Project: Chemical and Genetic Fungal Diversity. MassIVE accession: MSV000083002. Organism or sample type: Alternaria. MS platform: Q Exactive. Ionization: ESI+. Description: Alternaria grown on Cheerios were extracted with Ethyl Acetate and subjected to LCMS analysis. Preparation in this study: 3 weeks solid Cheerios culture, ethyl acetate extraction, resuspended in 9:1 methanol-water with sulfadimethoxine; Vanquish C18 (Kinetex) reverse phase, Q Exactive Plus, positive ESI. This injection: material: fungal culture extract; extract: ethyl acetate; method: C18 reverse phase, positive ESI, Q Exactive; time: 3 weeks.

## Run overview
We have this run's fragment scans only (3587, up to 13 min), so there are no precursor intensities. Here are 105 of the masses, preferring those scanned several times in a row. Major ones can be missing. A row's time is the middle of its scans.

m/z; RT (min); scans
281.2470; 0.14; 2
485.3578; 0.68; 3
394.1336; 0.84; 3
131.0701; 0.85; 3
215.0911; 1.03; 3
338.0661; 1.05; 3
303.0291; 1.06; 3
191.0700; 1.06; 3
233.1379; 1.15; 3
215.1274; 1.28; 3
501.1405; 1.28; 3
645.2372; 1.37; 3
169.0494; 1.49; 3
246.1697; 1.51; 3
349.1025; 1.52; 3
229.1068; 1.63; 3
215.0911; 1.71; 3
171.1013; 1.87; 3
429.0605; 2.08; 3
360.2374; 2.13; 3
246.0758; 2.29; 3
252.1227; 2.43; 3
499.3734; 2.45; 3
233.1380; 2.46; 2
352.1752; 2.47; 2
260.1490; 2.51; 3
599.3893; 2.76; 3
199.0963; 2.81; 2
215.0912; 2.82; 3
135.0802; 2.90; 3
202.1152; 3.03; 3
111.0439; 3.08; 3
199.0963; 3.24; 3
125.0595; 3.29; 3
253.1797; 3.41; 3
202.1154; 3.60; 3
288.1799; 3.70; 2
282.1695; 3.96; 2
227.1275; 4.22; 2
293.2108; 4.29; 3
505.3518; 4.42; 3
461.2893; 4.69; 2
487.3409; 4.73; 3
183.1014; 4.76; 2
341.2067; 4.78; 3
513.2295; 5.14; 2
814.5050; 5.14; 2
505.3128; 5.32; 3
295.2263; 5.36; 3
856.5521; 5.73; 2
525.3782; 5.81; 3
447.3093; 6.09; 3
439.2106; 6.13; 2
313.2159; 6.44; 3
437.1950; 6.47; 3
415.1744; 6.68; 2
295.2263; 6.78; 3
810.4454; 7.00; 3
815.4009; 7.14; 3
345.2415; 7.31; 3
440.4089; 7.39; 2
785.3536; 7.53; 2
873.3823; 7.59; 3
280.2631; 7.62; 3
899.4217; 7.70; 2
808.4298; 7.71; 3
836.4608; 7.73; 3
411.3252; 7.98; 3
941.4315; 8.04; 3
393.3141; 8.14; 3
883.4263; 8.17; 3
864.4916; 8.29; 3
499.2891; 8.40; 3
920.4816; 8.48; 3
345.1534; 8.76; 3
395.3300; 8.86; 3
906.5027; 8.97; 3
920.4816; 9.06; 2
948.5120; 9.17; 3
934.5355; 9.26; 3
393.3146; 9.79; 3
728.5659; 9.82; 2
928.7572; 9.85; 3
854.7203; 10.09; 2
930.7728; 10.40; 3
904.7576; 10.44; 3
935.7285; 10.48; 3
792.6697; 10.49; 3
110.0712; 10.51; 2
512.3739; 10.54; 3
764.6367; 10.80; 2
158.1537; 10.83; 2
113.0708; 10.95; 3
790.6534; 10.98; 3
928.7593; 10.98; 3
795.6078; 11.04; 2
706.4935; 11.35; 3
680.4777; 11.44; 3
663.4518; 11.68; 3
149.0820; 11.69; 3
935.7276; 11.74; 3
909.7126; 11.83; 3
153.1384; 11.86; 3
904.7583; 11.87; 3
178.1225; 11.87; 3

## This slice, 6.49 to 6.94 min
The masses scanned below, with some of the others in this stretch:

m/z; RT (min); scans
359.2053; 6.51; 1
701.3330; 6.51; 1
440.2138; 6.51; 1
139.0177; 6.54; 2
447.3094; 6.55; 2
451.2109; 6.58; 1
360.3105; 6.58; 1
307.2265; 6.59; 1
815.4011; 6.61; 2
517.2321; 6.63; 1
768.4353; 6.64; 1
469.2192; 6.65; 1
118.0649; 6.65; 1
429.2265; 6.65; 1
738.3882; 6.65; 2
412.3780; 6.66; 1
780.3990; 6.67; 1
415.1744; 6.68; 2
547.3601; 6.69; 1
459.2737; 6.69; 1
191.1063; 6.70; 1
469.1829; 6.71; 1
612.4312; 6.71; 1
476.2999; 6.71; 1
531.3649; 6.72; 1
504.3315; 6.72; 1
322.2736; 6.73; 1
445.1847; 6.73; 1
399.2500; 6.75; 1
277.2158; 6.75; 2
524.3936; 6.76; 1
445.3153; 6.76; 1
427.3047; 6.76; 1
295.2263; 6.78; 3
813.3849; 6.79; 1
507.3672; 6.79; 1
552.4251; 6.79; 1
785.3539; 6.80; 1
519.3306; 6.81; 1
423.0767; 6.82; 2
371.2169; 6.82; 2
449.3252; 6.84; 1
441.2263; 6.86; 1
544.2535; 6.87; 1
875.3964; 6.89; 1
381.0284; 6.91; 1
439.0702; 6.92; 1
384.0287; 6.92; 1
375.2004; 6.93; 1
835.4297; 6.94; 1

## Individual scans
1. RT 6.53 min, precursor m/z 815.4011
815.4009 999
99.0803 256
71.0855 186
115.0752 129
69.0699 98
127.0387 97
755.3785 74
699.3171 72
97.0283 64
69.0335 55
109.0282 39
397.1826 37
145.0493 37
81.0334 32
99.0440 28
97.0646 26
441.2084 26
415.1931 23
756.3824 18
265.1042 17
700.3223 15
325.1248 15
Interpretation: Ion C38H64NaO17+, likely [M+Na]+ of C38H64O17; structure open. This ion alone may not settle the call. (p = 0.75).
Peak formulas, by exact mass: 69.0335 C4H5O+; 69.0699 C5H9+; 71.0855 C5H11+; 81.0334 C5H5O+; 97.0283 C5H5O2+; 97.0646 C6H9O+; 99.0440 C5H7O2+; 99.0803 C6H11O+; 109.0282 C6H5O2+; 115.0752 C6H11O2+; 127.0387 C6H7O3+; 145.0493 C6H9O4+; 265.1042 C12H18NaO5+; 325.1248 C14H22NaO7+; 397.1826 C18H30NaO8+; 415.1931 C18H32NaO9+; 441.2084 C20H34NaO9+; 699.3171 C32H52NaO15+; 815.4009 C38H64NaO17+ precursor

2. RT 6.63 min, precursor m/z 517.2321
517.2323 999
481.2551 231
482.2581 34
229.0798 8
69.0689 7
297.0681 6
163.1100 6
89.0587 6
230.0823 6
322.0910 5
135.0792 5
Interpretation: Ion C27H39ClNaO6+, likely [M+Na]+ of C27H39ClO6; structure open. This scan alone may not settle the call. (p = 0.81).
Peak formulas, by exact mass: 481.2551 C27H38NaO6+; 517.2323 C27H39ClNaO6+ precursor

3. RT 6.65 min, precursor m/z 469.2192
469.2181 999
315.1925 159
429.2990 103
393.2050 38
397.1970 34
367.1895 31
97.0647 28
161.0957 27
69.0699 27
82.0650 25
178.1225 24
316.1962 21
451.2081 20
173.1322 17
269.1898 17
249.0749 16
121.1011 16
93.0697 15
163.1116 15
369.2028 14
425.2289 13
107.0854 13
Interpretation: Ion C25H34NaO7+, likely [M+Na]+ of C25H34O7; structure open. (p = 0.92).
Peak formulas, by exact mass: 69.0699 C5H9+; 93.0697 C7H9+; 97.0647 C6H9O+; 107.0854 C8H11+; 161.0957 C11H13O+; 163.1116 C11H15O+; 173.1322 C13H17+; 249.0749 C13H13O5+; 269.1898 C19H25O+; 315.1925 C18H28NaO3+; 367.1895 C23H27O4+; 369.2028 C21H30NaO4+; 393.2050 C25H29O4+; 397.1970 C22H30NaO5+; 425.2289 C24H34NaO5+; 451.2081 C25H32NaO6+; 469.2181 C25H34NaO7+ precursor

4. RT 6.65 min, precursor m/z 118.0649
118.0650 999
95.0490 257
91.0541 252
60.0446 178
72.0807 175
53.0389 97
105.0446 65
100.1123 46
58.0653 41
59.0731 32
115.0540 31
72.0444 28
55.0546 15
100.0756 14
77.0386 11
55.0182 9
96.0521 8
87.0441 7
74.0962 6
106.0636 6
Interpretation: Best ion formula, uncertain: C8H8N+.

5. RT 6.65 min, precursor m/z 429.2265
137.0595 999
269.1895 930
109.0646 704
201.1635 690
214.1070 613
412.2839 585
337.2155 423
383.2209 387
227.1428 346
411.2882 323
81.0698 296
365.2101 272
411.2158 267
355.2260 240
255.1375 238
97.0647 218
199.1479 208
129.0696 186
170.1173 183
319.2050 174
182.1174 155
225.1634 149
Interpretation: Ion formula C25H33O6+; adduct and structure open. (p = 0.97).
Peak formulas, by exact mass: 81.0698 C6H9+; 97.0647 C6H9O+; 109.0646 C7H9O+; 129.0696 C10H9+; 137.0595 C8H9O2+; 199.1479 C15H19+; 201.1635 C15H21+; 225.1634 C17H21+; 227.1428 C16H19O+; 255.1375 C17H19O2+; 269.1895 C19H25O+; 319.2050 C23H27O+; 337.2155 C23H29O2+; 355.2260 C23H31O3+; 365.2101 C24H29O3+; 383.2209 C24H31O4+; 411.2158 C25H31O5+

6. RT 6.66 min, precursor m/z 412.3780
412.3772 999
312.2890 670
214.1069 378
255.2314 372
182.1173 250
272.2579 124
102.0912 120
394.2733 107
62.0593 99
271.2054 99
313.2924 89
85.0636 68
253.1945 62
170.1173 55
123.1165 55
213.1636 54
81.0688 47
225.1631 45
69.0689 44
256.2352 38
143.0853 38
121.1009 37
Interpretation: Best ion formula, uncertain: C25H50NO3+. (p = 0.67).
Peak formulas, by exact mass: 62.0593 C2H8NO+; 69.0689 C5H9+; 81.0688 C6H9+; 102.0912 C5H12NO+; 123.1165 C9H15+; 143.0853 C11H11+; 170.1173 C9H16NO2+; 182.1173 C10H16NO2+; 213.1636 C16H21+; 255.2314 C16H31O2+; 272.2579 C16H34NO2+; 312.2890 C19H38NO2+; 412.3772 C25H50NO3+ precursor
Candidates for C25H49NO3 [M+H]+, with the chance of each: 15% CCCCCCCCCCCCCC(=O)OCCN1C(C)(C)CC(O)CC1(C)C (in silico); 85% other

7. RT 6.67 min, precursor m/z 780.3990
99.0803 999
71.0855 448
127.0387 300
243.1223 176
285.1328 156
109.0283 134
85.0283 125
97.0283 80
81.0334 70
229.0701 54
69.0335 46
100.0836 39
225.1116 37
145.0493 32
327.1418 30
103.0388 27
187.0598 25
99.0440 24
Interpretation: Best ion formula, uncertain: C36H62NO17+. (p = 0.56).
Peak formulas, by exact mass: 69.0335 C4H5O+; 71.0855 C5H11+; 81.0334 C5H5O+; 85.0283 C4H5O2+; 97.0283 C5H5O2+; 99.0803 C6H11O+; 109.0283 C6H5O2+; 127.0387 C6H7O3+; 229.0701 C10H13O6+; 243.1223 C12H19O5+; 285.1328 C14H21O6+

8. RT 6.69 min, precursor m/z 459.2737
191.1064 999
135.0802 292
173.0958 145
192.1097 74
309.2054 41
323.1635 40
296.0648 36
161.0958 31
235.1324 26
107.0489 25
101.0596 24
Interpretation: [M+H]+ of C27H38O6, probably CCCCOCCOCC(O)COc1ccc(C(C)(C)c2ccc(OCC3CO3)cc2)cc1. (p = 0.71). Likely class: Benzene and substituted derivatives.
Peak formulas, by exact mass: 135.0802 C9H11O+; 173.0958 C12H13O+; 191.1064 C12H15O2+ (*C(C)(C)c1ccc(OCC2CO2)cc1); 309.2054 C18H29O4+ (*C(C)(C)c1ccc(OCC(O)COCCOCCCC)cc1)
Candidates for C27H38O6 [M+H]+, with the chance of each: 71% CCCCOCCOCC(O)COc1ccc(C(C)(C)c2ccc(OCC3CO3)cc2)cc1; 29% other

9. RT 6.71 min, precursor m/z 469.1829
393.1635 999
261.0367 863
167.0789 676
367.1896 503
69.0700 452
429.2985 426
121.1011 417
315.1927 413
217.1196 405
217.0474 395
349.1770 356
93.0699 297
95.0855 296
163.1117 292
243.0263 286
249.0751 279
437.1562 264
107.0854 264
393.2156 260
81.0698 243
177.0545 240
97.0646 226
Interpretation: Ion C24H30NaO8+, likely [M+Na]+ of C24H30O8; structure open. (p = 0.92).
Peak formulas, by exact mass: 69.0700 C5H9+; 81.0698 C6H9+; 93.0699 C7H9+; 95.0855 C7H11+; 97.0646 C6H9O+; 107.0854 C8H11+; 163.1117 C11H15O+; 177.0545 C10H9O3+; 217.0474 C10H10NaO4+; 217.1196 C12H18NaO2+; 243.0263 C11H8NaO5+; 249.0751 C13H13O5+; 261.0367 C11H10NaO6+; 349.1770 C21H26NaO3+; 367.1896 C23H27O4+; 437.1562 C23H26NaO7+

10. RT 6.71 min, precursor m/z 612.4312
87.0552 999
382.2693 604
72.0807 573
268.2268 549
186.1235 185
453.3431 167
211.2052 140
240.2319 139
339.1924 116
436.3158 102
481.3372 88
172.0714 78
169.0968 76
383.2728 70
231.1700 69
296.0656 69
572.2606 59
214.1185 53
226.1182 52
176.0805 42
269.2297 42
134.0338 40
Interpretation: Small ions: 172.0714 C6H10N3O3+, 169.0968 C8H13N2O2+, 87.0552 C3H7N2O+, 72.0807 C4H10N+. Tentative formulas, best first: C31H58N5O7+ 0.09. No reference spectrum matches.

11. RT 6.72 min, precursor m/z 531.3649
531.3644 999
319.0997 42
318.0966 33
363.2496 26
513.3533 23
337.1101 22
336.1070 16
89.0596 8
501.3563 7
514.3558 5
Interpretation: Ion C30H52NaO6+, likely [M+Na]+ of C30H52O6; structure open.

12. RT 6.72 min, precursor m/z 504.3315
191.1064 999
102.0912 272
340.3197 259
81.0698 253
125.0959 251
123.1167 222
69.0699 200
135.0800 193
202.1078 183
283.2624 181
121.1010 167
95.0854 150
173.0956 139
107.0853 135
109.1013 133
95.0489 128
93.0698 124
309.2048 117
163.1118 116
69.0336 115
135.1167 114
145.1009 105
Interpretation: Ion formula C29H46NO6+; adduct and structure open. This scan alone may not settle the call. (p = 0.91).
Peak formulas, by exact mass: 69.0336 C4H5O+; 69.0699 C5H9+; 81.0698 C6H9+; 93.0698 C7H9+; 95.0489 C6H7O+; 95.0854 C7H11+; 102.0912 C5H12NO+; 107.0853 C8H11+; 109.1013 C8H13+; 123.1167 C9H15+; 125.0959 C8H13O+; 135.0800 C9H11O+; 135.1167 C10H15+; 145.1009 C11H13+; 163.1118 C11H15O+; 173.0956 C12H13O+; 191.1064 C12H15O2+; 202.1078 C9H16NO4+; 283.2624 C18H35O2+; 309.2048 C18H29O4+; 340.3197 C21H42NO2+

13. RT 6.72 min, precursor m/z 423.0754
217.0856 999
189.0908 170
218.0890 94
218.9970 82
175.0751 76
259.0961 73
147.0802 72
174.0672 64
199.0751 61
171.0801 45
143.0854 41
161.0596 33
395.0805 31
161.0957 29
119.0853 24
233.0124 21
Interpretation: Ion C21H21Cl2O5+, likely [M+H]+ of C21H20Cl2O5; structure open. (p = 0.86).
Peak formulas, by exact mass: 143.0854 C11H11+; 147.0802 C10H11O+; 171.0801 C12H11O+; 175.0751 C11H11O2+; 189.0908 C12H13O2+; 199.0751 C13H11O2+; 217.0856 C13H13O3+; 218.9970 C9H9Cl2O2+; 259.0961 C15H15O4+

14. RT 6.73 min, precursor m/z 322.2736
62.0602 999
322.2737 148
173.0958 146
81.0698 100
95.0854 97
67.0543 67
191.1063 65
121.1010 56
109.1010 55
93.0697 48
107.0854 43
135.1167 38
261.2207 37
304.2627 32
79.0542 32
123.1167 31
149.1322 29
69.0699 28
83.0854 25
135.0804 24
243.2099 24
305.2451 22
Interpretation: A weak lead: NAE 18:3, C20H35NO2, [M+H]+. (p = 0.96).
Peak formulas, by exact mass: 62.0602 C2H8NO+; 67.0543 C5H7+; 81.0698 C6H9+; 93.0697 C7H9+; 95.0854 C7H11+; 107.0854 C8H11+; 109.1010 C8H13+; 173.0958 C12H13O+; 322.2737 C20H36NO2+ precursor

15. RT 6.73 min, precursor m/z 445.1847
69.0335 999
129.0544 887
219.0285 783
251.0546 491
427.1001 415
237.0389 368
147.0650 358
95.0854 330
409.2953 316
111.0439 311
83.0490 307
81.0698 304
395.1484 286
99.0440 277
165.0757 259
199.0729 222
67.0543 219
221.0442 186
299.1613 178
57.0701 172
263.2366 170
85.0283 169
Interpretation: Best ion formula, uncertain: C24H29O8+. (p = 0.58).
Peak formulas, by exact mass: 57.0701 C4H9+; 67.0543 C5H7+; 69.0335 C4H5O+; 81.0698 C6H9+; 83.0490 C5H7O+; 85.0283 C4H5O2+; 95.0854 C7H11+; 99.0440 C5H7O2+; 111.0439 C6H7O2+; 129.0544 C6H9O3+; 147.0650 C6H11O4+; 165.0757 C6H13O5+; 219.0285 C11H7O5+; 221.0442 C11H9O5+; 237.0389 C11H9O6+; 251.0546 C12H11O6+; 395.1484 C23H23O6+

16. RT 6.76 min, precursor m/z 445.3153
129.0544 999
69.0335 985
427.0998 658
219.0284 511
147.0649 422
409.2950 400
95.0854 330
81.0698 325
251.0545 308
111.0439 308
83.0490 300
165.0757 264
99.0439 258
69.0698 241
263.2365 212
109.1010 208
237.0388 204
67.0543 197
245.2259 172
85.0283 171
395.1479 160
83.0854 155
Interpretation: A weak lead: FA 18:2 ester of mannitol, C24H44O7, [M+H]+. (p = 0.50).
Peak formulas, by exact mass: 67.0543 C5H7+; 69.0335 C4H5O+; 69.0698 C5H9+; 81.0698 C6H9+; 83.0490 C5H7O+; 83.0854 C6H11+; 85.0283 C4H5O2+; 95.0854 C7H11+; 99.0439 C5H7O2+; 109.1010 C8H13+; 111.0439 C6H7O2+; 129.0544 C6H9O3+; 147.0649 C6H11O4+; 165.0757 C6H13O5+; 263.2365 C18H31O+; 409.2950 C24H41O5+

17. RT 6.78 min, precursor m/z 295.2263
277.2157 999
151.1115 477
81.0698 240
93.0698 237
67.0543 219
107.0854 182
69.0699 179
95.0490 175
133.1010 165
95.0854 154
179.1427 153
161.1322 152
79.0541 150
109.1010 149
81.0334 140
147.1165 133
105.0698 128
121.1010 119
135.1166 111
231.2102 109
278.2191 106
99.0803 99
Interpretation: A weak lead: FA 18:3;O, C18H30O3, [M+H]+. (p = 0.56).
Peak formulas, by exact mass: 67.0543 C5H7+; 69.0699 C5H9+; 79.0541 C6H7+; 81.0334 C5H5O+; 81.0698 C6H9+; 93.0698 C7H9+; 95.0490 C6H7O+; 95.0854 C7H11+; 99.0803 C6H11O+; 105.0698 C8H9+; 107.0854 C8H11+; 109.1010 C8H13+; 133.1010 C10H13+; 135.1166 C10H15+; 147.1165 C11H15+; 151.1115 C10H15O+; 161.1322 C12H17+; 179.1427 C12H19O+; 231.2102 C17H27+; 277.2157 C18H29O2+

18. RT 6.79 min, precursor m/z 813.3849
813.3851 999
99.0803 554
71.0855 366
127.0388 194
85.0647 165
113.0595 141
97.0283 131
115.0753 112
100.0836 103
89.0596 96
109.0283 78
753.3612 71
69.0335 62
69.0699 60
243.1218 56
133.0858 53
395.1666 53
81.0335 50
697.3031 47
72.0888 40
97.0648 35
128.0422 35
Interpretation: Ion C38H62NaO17+, likely [M+Na]+ of C38H62O17; structure open. (p = 0.71).
Peak formulas, by exact mass: 69.0335 C4H5O+; 69.0699 C5H9+; 71.0855 C5H11+; 81.0335 C5H5O+; 85.0647 C5H9O+; 89.0596 C4H9O2+; 97.0283 C5H5O2+; 97.0648 C6H9O+; 99.0803 C6H11O+; 109.0283 C6H5O2+; 113.0595 C6H9O2+; 115.0753 C6H11O2+; 127.0388 C6H7O3+; 133.0858 C6H13O3+; 243.1218 C12H19O5+; 395.1666 C18H28NaO8+; 697.3031 C32H50NaO15+; 813.3851 C38H62NaO17+ precursor

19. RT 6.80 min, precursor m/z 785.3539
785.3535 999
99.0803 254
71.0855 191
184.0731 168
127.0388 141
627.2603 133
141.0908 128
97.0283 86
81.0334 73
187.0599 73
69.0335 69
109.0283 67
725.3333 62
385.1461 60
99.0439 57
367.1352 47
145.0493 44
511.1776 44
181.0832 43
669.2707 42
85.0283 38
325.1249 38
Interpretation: Precursor loses C2H4O2 to 725.3333. Small ions: 145.0493 C6H9O4+, 141.0908 C8H13O2+, 127.0388 C6H7O3+, 109.0283 C6H5O2+, 99.0803 C6H11O+, 99.0439 C5H7O2+, 97.0283 C5H5O2+, 85.0283 C4H5O2+, 81.0334 C5H5O+, 71.0855 C5H11+, 69.0335 C4H5O+. Formula: undetermined. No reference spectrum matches.

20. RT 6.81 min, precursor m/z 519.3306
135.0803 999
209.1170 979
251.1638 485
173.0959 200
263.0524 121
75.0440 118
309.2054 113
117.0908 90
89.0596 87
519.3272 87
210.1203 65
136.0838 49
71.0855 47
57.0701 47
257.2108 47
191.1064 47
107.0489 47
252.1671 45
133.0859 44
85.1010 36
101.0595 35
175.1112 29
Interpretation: Best ion formula, uncertain: C30H47O7+. (p = 0.61).
Peak formulas, by exact mass: 57.0701 C4H9+; 71.0855 C5H11+; 75.0440 C3H7O2+; 107.0489 C7H7O+; 117.0908 C6H13O2+; 135.0803 C9H11O+; 173.0959 C12H13O+; 191.1064 C12H15O2+; 209.1170 C12H17O3+; 251.1638 C15H23O3+; 257.2108 C15H29O3+; 309.2054 C18H29O4+; 519.3272 C30H47O7+ precursor

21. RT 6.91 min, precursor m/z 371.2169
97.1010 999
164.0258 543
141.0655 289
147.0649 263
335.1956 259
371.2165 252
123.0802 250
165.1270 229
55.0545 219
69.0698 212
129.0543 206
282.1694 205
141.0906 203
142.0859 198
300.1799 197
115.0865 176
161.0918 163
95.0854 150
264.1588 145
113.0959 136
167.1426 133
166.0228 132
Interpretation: Best ion formula, uncertain: C18H31N2O6+. This ion alone may not settle the call. (p = 0.82).
Peak formulas, by exact mass: 55.0545 C4H7+; 69.0698 C5H9+; 95.0854 C7H11+; 97.1010 C7H13+; 113.0959 C7H13O+; 115.0865 C5H11N2O+; 123.0802 C8H11O+; 129.0543 C6H9O3+; 141.0655 C6H9N2O2+; 141.0906 C8H13O2+; 142.0859 C7H12NO2+; 147.0649 C6H11O4+; 161.0918 C6H13N2O3+; 165.1270 C11H17O+; 167.1426 C11H19O+; 264.1588 C15H22NO3+; 282.1694 C15H24NO4+; 300.1799 C15H26NO5+; 335.1956 C18H27N2O4+; 371.2165 C18H31N2O6+ precursor

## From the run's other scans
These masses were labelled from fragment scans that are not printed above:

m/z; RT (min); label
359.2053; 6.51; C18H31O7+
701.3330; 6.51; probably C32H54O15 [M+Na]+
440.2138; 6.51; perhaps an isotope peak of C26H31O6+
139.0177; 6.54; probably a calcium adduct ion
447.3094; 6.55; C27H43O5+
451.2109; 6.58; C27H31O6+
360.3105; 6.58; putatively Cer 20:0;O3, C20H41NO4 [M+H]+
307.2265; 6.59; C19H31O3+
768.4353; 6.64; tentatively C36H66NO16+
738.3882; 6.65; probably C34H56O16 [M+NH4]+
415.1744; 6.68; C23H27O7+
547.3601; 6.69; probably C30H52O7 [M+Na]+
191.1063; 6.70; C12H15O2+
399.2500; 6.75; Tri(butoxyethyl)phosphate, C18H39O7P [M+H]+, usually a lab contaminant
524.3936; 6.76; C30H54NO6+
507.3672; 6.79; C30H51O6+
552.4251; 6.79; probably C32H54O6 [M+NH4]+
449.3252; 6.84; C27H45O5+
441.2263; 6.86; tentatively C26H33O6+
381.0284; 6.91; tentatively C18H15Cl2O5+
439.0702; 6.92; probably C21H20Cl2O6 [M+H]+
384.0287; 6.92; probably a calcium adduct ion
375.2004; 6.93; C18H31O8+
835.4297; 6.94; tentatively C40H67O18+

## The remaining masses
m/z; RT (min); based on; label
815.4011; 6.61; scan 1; probably C38H64O17 [M+Na]+
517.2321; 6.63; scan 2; probably C27H39ClO6 [M+Na]+
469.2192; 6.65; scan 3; probably C25H34O7 [M+Na]+
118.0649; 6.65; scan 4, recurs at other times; tentatively C8H8N+ (perhaps background, or a peak's tail)
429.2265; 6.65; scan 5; C25H33O6+
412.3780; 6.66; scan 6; tentatively C25H50NO3+
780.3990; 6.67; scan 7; tentatively C36H62NO17+
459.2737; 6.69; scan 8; likely CCCCOCCOCC(O)COc1ccc(C(C)(C)c2ccc(OCC3CO3)cc2)cc1, C27H38O6 [M+H]+, usually a lab contaminant
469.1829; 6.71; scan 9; probably C24H30O8 [M+Na]+
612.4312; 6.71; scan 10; unlabelled
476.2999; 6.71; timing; probably [M+NH4]+ of the molecule that gives 459.2737 (C27H38O6), usually a lab contaminant
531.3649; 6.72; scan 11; probably C30H52O6 [M+Na]+
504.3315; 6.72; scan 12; probably C29H46NO6+
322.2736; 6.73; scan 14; tentatively NAE 18:3, C20H35NO2 [M+H]+
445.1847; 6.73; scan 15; tentatively C24H29O8+
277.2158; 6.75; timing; probably [M+H-H2O]+ of the molecule that gives 295.2263 (tentatively FA 18:3;O)
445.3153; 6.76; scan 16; tentatively FA 18:2 ester of mannitol, C24H44O7 [M+H]+
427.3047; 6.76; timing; probably [M+H-H2O]+ of the molecule that gives 445.3153 (tentatively FA 18:2 ester of mannitol)
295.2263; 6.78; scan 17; tentatively FA 18:3;O, C18H30O3 [M+H]+
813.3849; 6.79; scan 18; probably C38H62O17 [M+Na]+
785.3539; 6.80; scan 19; unlabelled
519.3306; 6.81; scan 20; tentatively C30H47O7+
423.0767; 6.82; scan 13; probably C21H20Cl2O5 [M+H]+
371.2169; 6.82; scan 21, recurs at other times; tentatively C18H31N2O6+ (perhaps background, or a peak's tail)
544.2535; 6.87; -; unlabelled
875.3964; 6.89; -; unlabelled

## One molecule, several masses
- At 6.69 min, 2 masses probably come from one molecule, likely CCCCOCCOCC(O)COc1ccc(C(C)(C)c2ccc(OCC3CO3)cc2)cc1 (C27H38O6), usually a lab contaminant: 459.2737 [M+H]+ and 476.2999 [M+NH4]+.
- At 6.76 min, 2 masses probably come from one molecule, tentatively FA 18:2 ester of mannitol (C24H44O7): 445.3153 [M+H]+ and 427.3047 [M+H-H2O]+.
- At 6.78 min, 2 masses probably come from one molecule, tentatively FA 18:3;O (C18H30O3): 295.2263 [M+H]+ and 277.2158 [M+H-H2O]+.